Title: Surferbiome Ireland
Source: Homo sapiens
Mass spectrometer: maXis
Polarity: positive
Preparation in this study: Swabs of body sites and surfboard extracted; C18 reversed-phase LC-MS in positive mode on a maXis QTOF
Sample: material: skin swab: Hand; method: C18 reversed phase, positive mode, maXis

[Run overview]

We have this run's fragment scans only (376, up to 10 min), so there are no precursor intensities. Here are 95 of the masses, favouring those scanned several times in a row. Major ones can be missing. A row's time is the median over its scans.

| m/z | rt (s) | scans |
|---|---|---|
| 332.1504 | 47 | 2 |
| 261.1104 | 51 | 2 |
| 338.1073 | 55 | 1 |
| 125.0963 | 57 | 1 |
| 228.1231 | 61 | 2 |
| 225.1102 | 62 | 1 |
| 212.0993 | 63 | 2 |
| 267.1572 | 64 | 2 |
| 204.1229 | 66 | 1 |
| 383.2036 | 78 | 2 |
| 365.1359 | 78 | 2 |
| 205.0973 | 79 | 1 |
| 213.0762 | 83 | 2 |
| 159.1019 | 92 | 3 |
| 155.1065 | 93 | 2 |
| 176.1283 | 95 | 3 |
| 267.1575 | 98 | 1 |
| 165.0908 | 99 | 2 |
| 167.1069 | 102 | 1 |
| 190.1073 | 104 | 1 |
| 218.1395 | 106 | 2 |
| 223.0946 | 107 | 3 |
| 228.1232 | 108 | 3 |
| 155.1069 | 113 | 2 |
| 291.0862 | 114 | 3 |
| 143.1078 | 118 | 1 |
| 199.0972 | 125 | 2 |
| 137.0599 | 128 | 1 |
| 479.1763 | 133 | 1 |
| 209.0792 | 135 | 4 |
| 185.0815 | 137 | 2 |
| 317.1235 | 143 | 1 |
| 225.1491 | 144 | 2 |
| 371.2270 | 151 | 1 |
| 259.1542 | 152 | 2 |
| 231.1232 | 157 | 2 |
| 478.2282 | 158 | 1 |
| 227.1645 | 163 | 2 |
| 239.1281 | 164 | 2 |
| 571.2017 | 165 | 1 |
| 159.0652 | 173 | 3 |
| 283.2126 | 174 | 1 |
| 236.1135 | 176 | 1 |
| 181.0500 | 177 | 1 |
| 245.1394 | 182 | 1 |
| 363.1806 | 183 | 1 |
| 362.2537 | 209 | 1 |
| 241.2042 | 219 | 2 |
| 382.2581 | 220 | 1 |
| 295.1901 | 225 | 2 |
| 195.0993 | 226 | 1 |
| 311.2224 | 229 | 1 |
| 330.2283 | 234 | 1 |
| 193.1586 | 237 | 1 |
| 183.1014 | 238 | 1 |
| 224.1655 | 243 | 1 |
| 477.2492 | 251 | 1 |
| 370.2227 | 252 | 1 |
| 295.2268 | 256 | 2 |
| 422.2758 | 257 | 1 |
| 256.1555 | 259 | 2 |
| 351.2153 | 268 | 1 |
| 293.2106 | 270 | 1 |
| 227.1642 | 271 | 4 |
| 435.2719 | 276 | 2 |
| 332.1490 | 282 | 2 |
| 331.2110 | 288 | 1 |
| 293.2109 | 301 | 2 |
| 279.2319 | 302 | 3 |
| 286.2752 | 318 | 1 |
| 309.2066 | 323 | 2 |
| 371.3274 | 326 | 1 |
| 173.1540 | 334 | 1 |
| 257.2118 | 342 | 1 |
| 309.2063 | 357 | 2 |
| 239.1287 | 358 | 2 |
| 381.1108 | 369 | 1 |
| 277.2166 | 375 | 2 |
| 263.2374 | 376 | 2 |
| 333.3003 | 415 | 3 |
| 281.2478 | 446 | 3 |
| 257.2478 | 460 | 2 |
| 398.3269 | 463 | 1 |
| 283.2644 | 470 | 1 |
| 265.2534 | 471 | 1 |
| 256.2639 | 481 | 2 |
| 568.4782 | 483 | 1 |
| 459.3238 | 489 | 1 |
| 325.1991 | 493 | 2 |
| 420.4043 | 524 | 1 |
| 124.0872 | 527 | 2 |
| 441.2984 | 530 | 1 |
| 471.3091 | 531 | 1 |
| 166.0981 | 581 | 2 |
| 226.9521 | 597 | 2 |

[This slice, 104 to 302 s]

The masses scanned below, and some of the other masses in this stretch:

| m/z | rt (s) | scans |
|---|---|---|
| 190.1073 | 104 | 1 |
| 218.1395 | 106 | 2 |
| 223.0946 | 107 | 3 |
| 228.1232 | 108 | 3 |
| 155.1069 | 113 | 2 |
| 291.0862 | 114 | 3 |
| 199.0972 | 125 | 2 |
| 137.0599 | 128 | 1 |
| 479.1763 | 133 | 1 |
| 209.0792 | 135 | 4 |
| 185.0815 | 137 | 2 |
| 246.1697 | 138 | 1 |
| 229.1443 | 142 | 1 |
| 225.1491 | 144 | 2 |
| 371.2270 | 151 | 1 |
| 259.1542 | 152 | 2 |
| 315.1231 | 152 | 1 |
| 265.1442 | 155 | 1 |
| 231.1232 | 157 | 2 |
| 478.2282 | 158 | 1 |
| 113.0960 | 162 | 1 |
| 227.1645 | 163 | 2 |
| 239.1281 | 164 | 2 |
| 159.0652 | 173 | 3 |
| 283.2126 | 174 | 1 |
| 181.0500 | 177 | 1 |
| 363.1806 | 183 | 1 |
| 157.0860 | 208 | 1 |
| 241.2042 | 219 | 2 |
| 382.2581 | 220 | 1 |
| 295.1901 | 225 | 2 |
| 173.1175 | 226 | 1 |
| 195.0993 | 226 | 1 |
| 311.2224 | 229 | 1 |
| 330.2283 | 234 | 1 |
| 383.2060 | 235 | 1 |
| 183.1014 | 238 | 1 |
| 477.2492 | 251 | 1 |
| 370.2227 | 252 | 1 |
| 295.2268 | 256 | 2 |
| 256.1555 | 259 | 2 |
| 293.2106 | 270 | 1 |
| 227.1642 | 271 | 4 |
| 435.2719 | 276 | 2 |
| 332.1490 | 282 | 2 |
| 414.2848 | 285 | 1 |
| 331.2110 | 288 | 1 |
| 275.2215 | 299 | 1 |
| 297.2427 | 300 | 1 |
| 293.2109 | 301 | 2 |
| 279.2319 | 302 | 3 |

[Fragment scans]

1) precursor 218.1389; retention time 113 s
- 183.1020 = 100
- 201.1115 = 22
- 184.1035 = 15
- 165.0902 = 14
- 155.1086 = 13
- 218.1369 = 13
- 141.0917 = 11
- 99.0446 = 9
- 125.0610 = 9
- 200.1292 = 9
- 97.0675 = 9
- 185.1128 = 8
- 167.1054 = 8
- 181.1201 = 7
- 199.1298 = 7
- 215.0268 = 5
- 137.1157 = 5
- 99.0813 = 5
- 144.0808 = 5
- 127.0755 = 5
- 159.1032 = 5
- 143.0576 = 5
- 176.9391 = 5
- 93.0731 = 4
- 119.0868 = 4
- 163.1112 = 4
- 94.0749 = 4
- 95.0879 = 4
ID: Ion C10H20NO4+, likely [M+NH4]+ of C10H16O4; structure open. (p = 0.91).
Assigned peaks: m/z 218.1369 C10H20NO4+ (precursor); m/z 201.1115 C10H17O4+; m/z 200.1292 C10H18NO3+; m/z 183.1020 C10H15O3+; m/z 165.0902 C10H13O2+; m/z 141.0917 C8H13O2+; m/z 127.0755 C7H11O2+; m/z 99.0813 C6H11O+; m/z 99.0446 C5H7O2+
Chance of each structure for C10H16O4 [M+NH4]+: 31% 6,9-dioxo-decanoic acid, CC(=O)CCC(=O)CCCCC(=O)O; 5% 2-[1-(carboxymethyl)cyclohexyl]acetic acid, O=C(O)CC1(CC(=O)O)CCCCC1; 64% not listed

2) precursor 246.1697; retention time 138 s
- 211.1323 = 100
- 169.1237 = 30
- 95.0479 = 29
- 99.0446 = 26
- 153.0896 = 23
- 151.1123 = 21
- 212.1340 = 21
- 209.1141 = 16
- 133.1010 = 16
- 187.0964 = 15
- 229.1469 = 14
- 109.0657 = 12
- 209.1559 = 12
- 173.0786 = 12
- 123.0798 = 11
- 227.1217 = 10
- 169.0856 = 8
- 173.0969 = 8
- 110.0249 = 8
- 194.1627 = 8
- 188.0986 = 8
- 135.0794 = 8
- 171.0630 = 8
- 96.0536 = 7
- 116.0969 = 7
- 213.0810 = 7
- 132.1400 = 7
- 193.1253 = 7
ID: The ion is C12H24NO4+. (p = 0.93).
Assigned peaks: m/z 211.1323 C12H19O3+; m/z 187.0964 C9H15O4+; m/z 169.0856 C9H13O3+; m/z 151.1123 C10H15O+; m/z 133.1010 C10H13+; m/z 123.0798 C8H11O+; m/z 109.0657 C7H9O+; m/z 99.0446 C5H7O2+

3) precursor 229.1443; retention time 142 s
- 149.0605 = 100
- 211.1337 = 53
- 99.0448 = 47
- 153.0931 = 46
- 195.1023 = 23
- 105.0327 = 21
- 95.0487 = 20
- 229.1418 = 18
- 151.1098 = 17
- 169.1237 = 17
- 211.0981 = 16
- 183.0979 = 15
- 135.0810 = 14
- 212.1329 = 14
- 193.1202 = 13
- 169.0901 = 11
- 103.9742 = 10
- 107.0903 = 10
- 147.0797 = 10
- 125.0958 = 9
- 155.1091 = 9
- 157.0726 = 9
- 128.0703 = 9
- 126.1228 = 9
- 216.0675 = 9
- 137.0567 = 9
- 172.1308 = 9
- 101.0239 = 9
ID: The ion is C12H21O4+. (p = 0.93).
Assigned peaks: m/z 229.1418 C12H21O4+ (precursor); m/z 211.1337 C12H19O3+; m/z 195.1023 C11H15O3+; m/z 149.0605 C9H9O2+; m/z 147.0797 C10H11O+; m/z 135.0810 C9H11O+; m/z 125.0958 C8H13O+; m/z 105.0327 C7H5O+; m/z 101.0239 C4H5O3+; m/z 99.0448 C5H7O2+; m/z 95.0487 C6H7O+
Chance of each structure for C12H20O4 [M+H]+: 14% COC1OC2(C)CCC3CCCCC31OO2; 86% not listed

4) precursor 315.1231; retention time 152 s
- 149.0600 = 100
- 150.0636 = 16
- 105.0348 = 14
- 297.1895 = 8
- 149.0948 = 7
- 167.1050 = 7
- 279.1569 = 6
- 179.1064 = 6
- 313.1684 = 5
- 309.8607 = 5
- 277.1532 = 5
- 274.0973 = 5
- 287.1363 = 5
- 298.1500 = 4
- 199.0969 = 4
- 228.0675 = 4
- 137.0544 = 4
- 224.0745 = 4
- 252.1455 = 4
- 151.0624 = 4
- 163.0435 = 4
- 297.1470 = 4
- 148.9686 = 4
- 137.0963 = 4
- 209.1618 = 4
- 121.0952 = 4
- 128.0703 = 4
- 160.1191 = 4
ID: Ion C18H19O5+, likely [M+H]+ of C18H18O5; structure open. (p = 0.93).
Assigned peaks: m/z 199.0969 C10H15O4+; m/z 179.1064 C11H15O2+; m/z 149.0600 C9H9O2+; m/z 137.0963 C9H13O+
Chance of each structure for C18H18O5 [M+H]+: 21% Diethylene glycol dibenzoate, O=C(OCCOCCOC(=O)c1ccccc1)c1ccccc1; 79% not listed

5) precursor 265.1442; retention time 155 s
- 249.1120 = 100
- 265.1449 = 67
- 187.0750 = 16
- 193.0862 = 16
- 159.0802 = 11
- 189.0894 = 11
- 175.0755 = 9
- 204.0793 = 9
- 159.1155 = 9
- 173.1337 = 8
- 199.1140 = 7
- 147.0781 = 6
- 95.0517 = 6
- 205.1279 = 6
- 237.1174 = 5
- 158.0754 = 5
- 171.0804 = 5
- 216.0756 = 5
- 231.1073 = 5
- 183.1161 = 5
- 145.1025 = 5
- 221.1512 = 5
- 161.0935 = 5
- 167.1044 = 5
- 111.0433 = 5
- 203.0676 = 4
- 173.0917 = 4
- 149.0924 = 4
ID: The ion is C15H21O4+. (p = 0.97).
Assigned peaks: m/z 265.1449 C15H21O4+ (precursor); m/z 249.1120 C14H17O4+; m/z 193.0862 C11H13O3+; m/z 187.0750 C12H11O2+; m/z 183.1161 C14H15+; m/z 175.0755 C11H11O2+; m/z 171.0804 C12H11O+; m/z 159.0802 C11H11O+; m/z 111.0433 C6H7O2+

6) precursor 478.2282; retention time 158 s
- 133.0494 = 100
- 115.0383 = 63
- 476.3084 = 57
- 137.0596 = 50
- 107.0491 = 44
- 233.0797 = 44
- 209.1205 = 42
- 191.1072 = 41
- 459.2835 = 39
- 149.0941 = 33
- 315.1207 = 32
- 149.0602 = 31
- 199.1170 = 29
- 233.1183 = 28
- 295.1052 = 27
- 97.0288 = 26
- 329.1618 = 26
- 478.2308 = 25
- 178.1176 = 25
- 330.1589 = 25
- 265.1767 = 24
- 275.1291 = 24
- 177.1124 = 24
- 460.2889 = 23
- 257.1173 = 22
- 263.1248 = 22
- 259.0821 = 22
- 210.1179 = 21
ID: The ion is C21H36NO11+. (p = 0.92). Class: Fatty Acyls.
Assigned peaks: m/z 478.2308 C21H36NO11+ (precursor); m/z 329.1618 C19H23NO4+•; m/z 315.1207 C18H19O5+; m/z 259.0821 C11H15O7+; m/z 257.1173 C16H17O3+; m/z 233.1183 C14H17O3+; m/z 233.0797 C13H13O4+; m/z 209.1205 C15H15N+•; m/z 191.1072 C12H15O2+; m/z 177.1124 C8H17O4+; m/z 149.0602 C9H9O2+; m/z 137.0596 C8H9O2+; m/z 133.0494 C5H9O4+; m/z 115.0383 C5H7O3+; m/z 107.0491 C7H7O+; m/z 97.0288 C5H5O2+

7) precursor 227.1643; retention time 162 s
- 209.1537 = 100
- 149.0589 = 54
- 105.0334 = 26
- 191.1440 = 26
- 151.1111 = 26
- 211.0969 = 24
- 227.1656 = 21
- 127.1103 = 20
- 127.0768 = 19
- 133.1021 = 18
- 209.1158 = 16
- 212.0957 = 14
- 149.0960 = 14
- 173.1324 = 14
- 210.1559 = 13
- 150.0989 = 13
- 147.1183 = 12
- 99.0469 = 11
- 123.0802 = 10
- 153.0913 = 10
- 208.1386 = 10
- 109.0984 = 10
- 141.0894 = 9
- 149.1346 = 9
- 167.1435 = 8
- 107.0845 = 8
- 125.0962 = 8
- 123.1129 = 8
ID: Ion C13H23O3+, likely [M+H]+ of C13H22O3; structure open. (p = 0.94).
Assigned peaks: m/z 227.1656 C13H23O3+ (precursor); m/z 209.1537 C13H21O2+; m/z 191.1440 C13H19O+; m/z 173.1324 C13H17+; m/z 167.1435 C11H19O+; m/z 153.0913 C9H13O2+; m/z 151.1111 C10H15O+; m/z 149.0960 C10H13O+; m/z 133.1021 C10H13+; m/z 125.0962 C8H13O+; m/z 123.0802 C8H11O+; m/z 107.0845 C8H11+; m/z 105.0334 C7H5O+

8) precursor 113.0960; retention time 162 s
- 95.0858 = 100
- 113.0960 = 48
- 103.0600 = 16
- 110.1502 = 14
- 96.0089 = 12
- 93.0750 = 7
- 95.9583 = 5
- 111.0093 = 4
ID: Ion C7H13O+, likely [M+H]+ of C7H12O; structure open. (p = 0.96).
Assigned peaks: m/z 113.0960 C7H13O+ (precursor); m/z 95.0858 C7H11+
Chance of each structure for C7H12O [M+H]+: 44% 2-methylcyclohexanone, CC1CCCCC1=O; 4% 5-Methyl-5-hexen-2-one, C=C(C)CCC(C)=O; 52% not listed

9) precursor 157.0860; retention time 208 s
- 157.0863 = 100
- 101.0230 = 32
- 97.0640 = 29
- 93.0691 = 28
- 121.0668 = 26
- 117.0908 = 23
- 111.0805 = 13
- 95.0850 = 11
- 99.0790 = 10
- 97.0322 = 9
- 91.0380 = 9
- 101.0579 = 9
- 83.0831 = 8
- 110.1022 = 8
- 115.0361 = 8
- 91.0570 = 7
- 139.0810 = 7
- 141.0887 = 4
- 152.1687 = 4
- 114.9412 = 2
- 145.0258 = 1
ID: The ion is C8H13O3+. (p = 0.97).
Assigned peaks: m/z 157.0863 C8H13O3+ (precursor); m/z 111.0805 C7H11O+; m/z 101.0230 C4H5O3+; m/z 97.0640 C6H9O+; m/z 95.0850 C7H11+; m/z 93.0691 C7H9+; m/z 91.0380 C3H7O3+
Chance of each structure for C8H12O3 [M+H]+: 12% Leptosphaerone C, CC1=CC(=O)C(C)(O)C(O)C1; 11% 2,8-dioxaspiro[4.5]decan-3-one, O=C1CC2(CCOCC2)CO1; 8% 4beta,5alpha-dihydroxy-2,5beta-dimethylcyclohex-2-enone, CC1=CC(O)C(C)(O)CC1=O; 7% 3a-hydroxy-3,4,5,6,7,7a-hexahydro-1-benzofuran-2-one, O=C1CC2(O)CCCCC2O1; 62% not listed

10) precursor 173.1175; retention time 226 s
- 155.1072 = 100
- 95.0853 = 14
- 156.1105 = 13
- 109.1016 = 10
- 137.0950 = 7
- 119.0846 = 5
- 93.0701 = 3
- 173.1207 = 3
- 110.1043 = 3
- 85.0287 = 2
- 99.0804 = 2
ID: Ion C9H17O3+, likely [M+H]+ of C9H16O3; structure open. (p = 0.97).
Assigned peaks: m/z 155.1072 C9H15O2+; m/z 119.0846 C9H11+; m/z 109.1016 C8H13+; m/z 95.0853 C7H11+
Chance of each structure for C9H16O3 [M+H]+: 20% 4-oxononanoic acid, CCCCCC(=O)CCC(=O)O; 6% 6-(2-hydroxybutyl)oxan-2-one, CCC(O)CC1CCCC(=O)O1; 74% not listed

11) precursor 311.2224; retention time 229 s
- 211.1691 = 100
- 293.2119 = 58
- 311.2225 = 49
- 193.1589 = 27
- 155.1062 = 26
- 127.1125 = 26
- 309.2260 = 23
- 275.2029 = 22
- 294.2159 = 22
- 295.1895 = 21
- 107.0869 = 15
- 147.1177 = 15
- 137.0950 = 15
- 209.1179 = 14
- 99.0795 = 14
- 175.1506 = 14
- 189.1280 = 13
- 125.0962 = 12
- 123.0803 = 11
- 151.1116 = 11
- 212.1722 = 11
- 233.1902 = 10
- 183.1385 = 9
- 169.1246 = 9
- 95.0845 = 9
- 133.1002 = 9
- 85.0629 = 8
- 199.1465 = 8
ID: The ion is C18H31O4+. (p = 0.99).
Assigned peaks: m/z 311.2225 C18H31O4+ (precursor); m/z 295.1895 C17H27O4+; m/z 293.2119 C18H29O3+; m/z 233.1902 C16H25O+; m/z 211.1691 C13H23O2+; m/z 209.1179 C12H17O3+; m/z 193.1589 C13H21O+; m/z 183.1385 C11H19O2+; m/z 155.1062 C9H15O2+; m/z 151.1116 C10H15O+; m/z 147.1177 C11H15+; m/z 133.1002 C10H13+; m/z 127.1125 C8H15O+; m/z 125.0962 C8H13O+; m/z 123.0803 C8H11O+; m/z 99.0795 C6H11O+

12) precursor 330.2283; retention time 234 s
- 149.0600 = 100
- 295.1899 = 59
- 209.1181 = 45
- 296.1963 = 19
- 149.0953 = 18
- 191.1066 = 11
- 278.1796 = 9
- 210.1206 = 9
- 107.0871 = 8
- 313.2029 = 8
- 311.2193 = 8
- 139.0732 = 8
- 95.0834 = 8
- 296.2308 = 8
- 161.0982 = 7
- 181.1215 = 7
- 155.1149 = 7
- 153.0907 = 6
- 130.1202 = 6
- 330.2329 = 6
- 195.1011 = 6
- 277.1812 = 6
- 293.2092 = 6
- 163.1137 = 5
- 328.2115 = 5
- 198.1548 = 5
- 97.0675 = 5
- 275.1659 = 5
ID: The ion is C17H32NO5+. (p = 0.96).
Assigned peaks: m/z 313.2029 C17H29O5+; m/z 295.1899 C17H27O4+; m/z 277.1812 C17H25O3+; m/z 181.1215 C11H17O2+; m/z 153.0907 C9H13O2+; m/z 149.0953 C10H13O+; m/z 149.0600 C9H9O2+

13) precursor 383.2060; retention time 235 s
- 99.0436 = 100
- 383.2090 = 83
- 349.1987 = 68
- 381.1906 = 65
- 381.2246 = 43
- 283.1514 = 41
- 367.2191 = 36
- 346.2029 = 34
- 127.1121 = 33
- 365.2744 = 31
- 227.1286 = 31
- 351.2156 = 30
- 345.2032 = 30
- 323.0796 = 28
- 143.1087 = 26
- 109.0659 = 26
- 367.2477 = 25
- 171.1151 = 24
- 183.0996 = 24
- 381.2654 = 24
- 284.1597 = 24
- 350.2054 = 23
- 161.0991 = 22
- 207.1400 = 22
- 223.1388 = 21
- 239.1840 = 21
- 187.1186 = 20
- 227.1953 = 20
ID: Fragments with one fitting formula: 127.1121 C8H15O+.

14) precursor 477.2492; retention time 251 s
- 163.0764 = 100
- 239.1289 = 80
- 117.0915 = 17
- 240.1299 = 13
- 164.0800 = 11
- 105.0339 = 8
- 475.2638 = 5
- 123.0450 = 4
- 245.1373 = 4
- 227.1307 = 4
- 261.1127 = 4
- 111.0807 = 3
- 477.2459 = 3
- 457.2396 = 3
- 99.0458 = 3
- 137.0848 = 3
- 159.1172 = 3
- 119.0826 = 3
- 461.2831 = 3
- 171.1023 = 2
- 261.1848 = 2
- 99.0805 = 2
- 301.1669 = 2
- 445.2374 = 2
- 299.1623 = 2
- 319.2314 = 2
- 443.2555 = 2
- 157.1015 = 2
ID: The ion is C26H37O8+. (p = 0.99). Class: Benzene and substituted derivatives.
Assigned peaks: m/z 477.2459 C26H37O8+ (precursor); m/z 245.1373 C12H21O5+; m/z 239.1289 C13H19O4+; m/z 163.0764 C10H11O2+; m/z 123.0450 C7H7O2+; m/z 117.0915 C6H13O2+; m/z 105.0339 C7H5O+

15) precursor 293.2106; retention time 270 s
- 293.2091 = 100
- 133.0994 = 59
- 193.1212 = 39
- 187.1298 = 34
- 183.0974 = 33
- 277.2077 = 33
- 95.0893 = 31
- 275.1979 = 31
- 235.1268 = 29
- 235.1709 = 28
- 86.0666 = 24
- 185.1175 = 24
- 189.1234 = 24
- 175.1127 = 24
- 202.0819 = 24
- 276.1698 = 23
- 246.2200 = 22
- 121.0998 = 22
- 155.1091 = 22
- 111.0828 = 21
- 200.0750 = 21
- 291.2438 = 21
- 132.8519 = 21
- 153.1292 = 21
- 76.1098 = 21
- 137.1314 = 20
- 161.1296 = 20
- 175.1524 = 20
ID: The ion is C18H29O3+. A better scan would help confirm this. Some main peaks are unassigned, so the spectrum may be mixed.

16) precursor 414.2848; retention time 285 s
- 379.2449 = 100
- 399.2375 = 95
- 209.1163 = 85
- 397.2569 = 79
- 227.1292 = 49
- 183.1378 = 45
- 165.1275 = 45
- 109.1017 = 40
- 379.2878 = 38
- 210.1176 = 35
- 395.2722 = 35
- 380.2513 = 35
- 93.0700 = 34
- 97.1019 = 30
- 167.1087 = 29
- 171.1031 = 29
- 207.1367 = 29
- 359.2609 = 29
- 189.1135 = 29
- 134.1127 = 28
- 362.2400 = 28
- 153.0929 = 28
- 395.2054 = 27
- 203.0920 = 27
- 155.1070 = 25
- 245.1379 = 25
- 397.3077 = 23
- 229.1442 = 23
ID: Best ion formula, uncertain: C22H40NO6+.

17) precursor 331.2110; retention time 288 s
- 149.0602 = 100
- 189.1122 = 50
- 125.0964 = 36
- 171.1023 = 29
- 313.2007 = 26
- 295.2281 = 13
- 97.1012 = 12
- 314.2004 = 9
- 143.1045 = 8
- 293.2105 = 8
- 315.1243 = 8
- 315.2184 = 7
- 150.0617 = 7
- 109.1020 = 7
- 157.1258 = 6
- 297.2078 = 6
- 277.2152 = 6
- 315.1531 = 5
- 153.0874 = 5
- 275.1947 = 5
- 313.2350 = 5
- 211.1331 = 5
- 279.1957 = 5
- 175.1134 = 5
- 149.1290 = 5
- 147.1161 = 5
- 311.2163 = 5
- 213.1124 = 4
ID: Best ion formula, uncertain: C17H31O6+. (p = 0.68).
Assigned peaks: m/z 313.2007 C17H29O5+; m/z 213.1124 C11H17O4+; m/z 211.1331 C12H19O3+; m/z 189.1122 C9H17O4+; m/z 171.1023 C9H15O3+; m/z 149.0602 C9H9O2+; m/z 147.1161 C11H15+; m/z 125.0964 C8H13O+; m/z 109.1020 C8H13+; m/z 97.1012 C7H13+

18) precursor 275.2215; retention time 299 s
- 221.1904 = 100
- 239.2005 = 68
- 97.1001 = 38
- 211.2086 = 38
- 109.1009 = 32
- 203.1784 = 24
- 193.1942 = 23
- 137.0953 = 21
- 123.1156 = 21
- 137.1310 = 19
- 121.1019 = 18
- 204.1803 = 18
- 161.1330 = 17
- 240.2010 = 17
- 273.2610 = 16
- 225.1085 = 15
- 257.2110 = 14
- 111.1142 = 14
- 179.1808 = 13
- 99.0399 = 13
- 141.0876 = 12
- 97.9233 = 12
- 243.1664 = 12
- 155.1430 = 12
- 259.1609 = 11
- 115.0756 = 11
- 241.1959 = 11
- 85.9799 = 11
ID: Ion C15H31O4+, likely [M+H]+ of C15H30O4; structure open. (p = 0.96).
Assigned peaks: m/z 257.2110 C15H29O3+; m/z 239.2005 C15H27O2+; m/z 221.1904 C15H25O+; m/z 203.1784 C15H23+; m/z 193.1942 C14H25+; m/z 161.1330 C12H17+; m/z 155.1430 C10H19O+; m/z 137.0953 C9H13O+; m/z 121.1019 C9H13+; m/z 115.0756 C6H11O2+; m/z 109.1009 C8H13+; m/z 97.1001 C7H13+
Chance of each structure for C15H30O4 [M+H]+: 4% 3,15-dihydroxypentadecanoic acid, O=C(O)CC(O)CCCCCCCCCCCCO; 4% 2,15-dihydroxy-pentadecylic acid, O=C(O)C(O)CCCCCCCCCCCCCO; 3% Turpetholic acid A, CCCC(O)CCCCCCCCC(O)CC(=O)O; 89% not listed

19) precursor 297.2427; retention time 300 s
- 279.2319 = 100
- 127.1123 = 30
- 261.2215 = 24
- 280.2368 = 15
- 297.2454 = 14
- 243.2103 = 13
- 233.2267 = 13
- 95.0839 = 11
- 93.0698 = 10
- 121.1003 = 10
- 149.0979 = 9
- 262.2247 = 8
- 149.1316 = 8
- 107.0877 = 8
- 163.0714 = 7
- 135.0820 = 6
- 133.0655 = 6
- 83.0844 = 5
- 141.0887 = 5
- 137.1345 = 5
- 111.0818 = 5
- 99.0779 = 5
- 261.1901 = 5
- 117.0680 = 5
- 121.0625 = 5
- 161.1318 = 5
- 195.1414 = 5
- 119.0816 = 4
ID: The ion is C18H33O3+. (p = 1.00).
Assigned peaks: m/z 297.2454 C18H33O3+ (precursor); m/z 279.2319 C18H31O2+; m/z 261.2215 C18H29O+; m/z 243.2103 C18H27+; m/z 233.2267 C17H29+; m/z 161.1318 C12H17+; m/z 149.1316 C11H17+; m/z 133.0655 C9H9O+; m/z 127.1123 C8H15O+; m/z 121.1003 C9H13+; m/z 93.0698 C7H9+

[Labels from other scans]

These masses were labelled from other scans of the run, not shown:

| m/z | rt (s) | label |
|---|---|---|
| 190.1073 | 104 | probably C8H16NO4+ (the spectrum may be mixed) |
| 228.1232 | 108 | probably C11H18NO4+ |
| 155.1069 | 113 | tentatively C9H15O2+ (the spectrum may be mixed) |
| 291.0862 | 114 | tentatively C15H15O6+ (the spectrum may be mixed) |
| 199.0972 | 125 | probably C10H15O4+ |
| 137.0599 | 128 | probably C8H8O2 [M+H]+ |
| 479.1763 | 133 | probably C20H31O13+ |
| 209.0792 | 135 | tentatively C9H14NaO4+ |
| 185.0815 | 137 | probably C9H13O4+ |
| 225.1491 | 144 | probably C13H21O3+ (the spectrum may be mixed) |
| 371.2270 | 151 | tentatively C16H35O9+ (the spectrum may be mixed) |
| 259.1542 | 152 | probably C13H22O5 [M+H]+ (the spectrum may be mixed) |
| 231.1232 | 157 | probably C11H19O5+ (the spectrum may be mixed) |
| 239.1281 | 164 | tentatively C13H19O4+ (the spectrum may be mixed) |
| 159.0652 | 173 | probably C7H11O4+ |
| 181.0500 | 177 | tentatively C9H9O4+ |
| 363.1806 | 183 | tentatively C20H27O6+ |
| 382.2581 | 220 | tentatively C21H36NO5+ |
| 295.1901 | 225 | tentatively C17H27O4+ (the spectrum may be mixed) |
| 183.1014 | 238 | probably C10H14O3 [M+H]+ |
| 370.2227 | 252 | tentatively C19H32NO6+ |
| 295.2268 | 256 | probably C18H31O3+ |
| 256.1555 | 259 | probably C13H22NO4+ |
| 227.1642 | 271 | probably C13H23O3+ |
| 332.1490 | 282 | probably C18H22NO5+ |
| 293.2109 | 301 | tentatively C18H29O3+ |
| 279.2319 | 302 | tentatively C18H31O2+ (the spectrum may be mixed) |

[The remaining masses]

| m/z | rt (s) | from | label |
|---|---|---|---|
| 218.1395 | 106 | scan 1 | probably C10H16O4 [M+NH4]+ |
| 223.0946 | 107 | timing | probably [M+Na]+ of the molecule that gives 218.1395 (C10H16O4) |
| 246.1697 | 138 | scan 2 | C12H24NO4+ |
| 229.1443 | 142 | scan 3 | C12H21O4+ |
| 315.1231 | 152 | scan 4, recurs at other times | probably C18H18O5 [M+H]+ (perhaps background, or a peak's tail) |
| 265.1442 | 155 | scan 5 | C15H21O4+ |
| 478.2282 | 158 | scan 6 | C21H36NO11+ |
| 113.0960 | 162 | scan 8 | probably C7H12O [M+H]+ |
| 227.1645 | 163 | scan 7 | probably C13H22O3 [M+H]+ |
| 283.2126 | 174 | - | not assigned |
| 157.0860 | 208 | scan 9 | C8H13O3+ |
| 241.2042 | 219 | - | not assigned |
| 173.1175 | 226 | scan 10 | probably C9H16O3 [M+H]+ |
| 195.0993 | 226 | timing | probably [M+Na]+ of the molecule that gives 173.1175 (C9H16O3) |
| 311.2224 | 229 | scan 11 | C18H31O4+ |
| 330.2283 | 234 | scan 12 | C17H32NO5+ |
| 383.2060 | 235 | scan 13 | not assigned |
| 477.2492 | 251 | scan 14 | C26H37O8+ |
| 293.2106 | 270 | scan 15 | probably C18H29O3+ (the spectrum may be mixed) |
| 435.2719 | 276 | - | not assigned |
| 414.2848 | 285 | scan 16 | tentatively C22H40NO6+ |
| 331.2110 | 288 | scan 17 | tentatively C17H31O6+ |
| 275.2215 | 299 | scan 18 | probably C15H30O4 [M+H]+ |
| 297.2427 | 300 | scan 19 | C18H33O3+ |

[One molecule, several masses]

- At 106 s, 2 masses probably come from one molecule, C10H16O4: 218.1395 [M+NH4]+ and 223.0946 [M+Na]+.
- At 226 s, 2 masses probably come from one molecule, C9H16O3: 173.1175 [M+H]+ and 195.0993 [M+Na]+.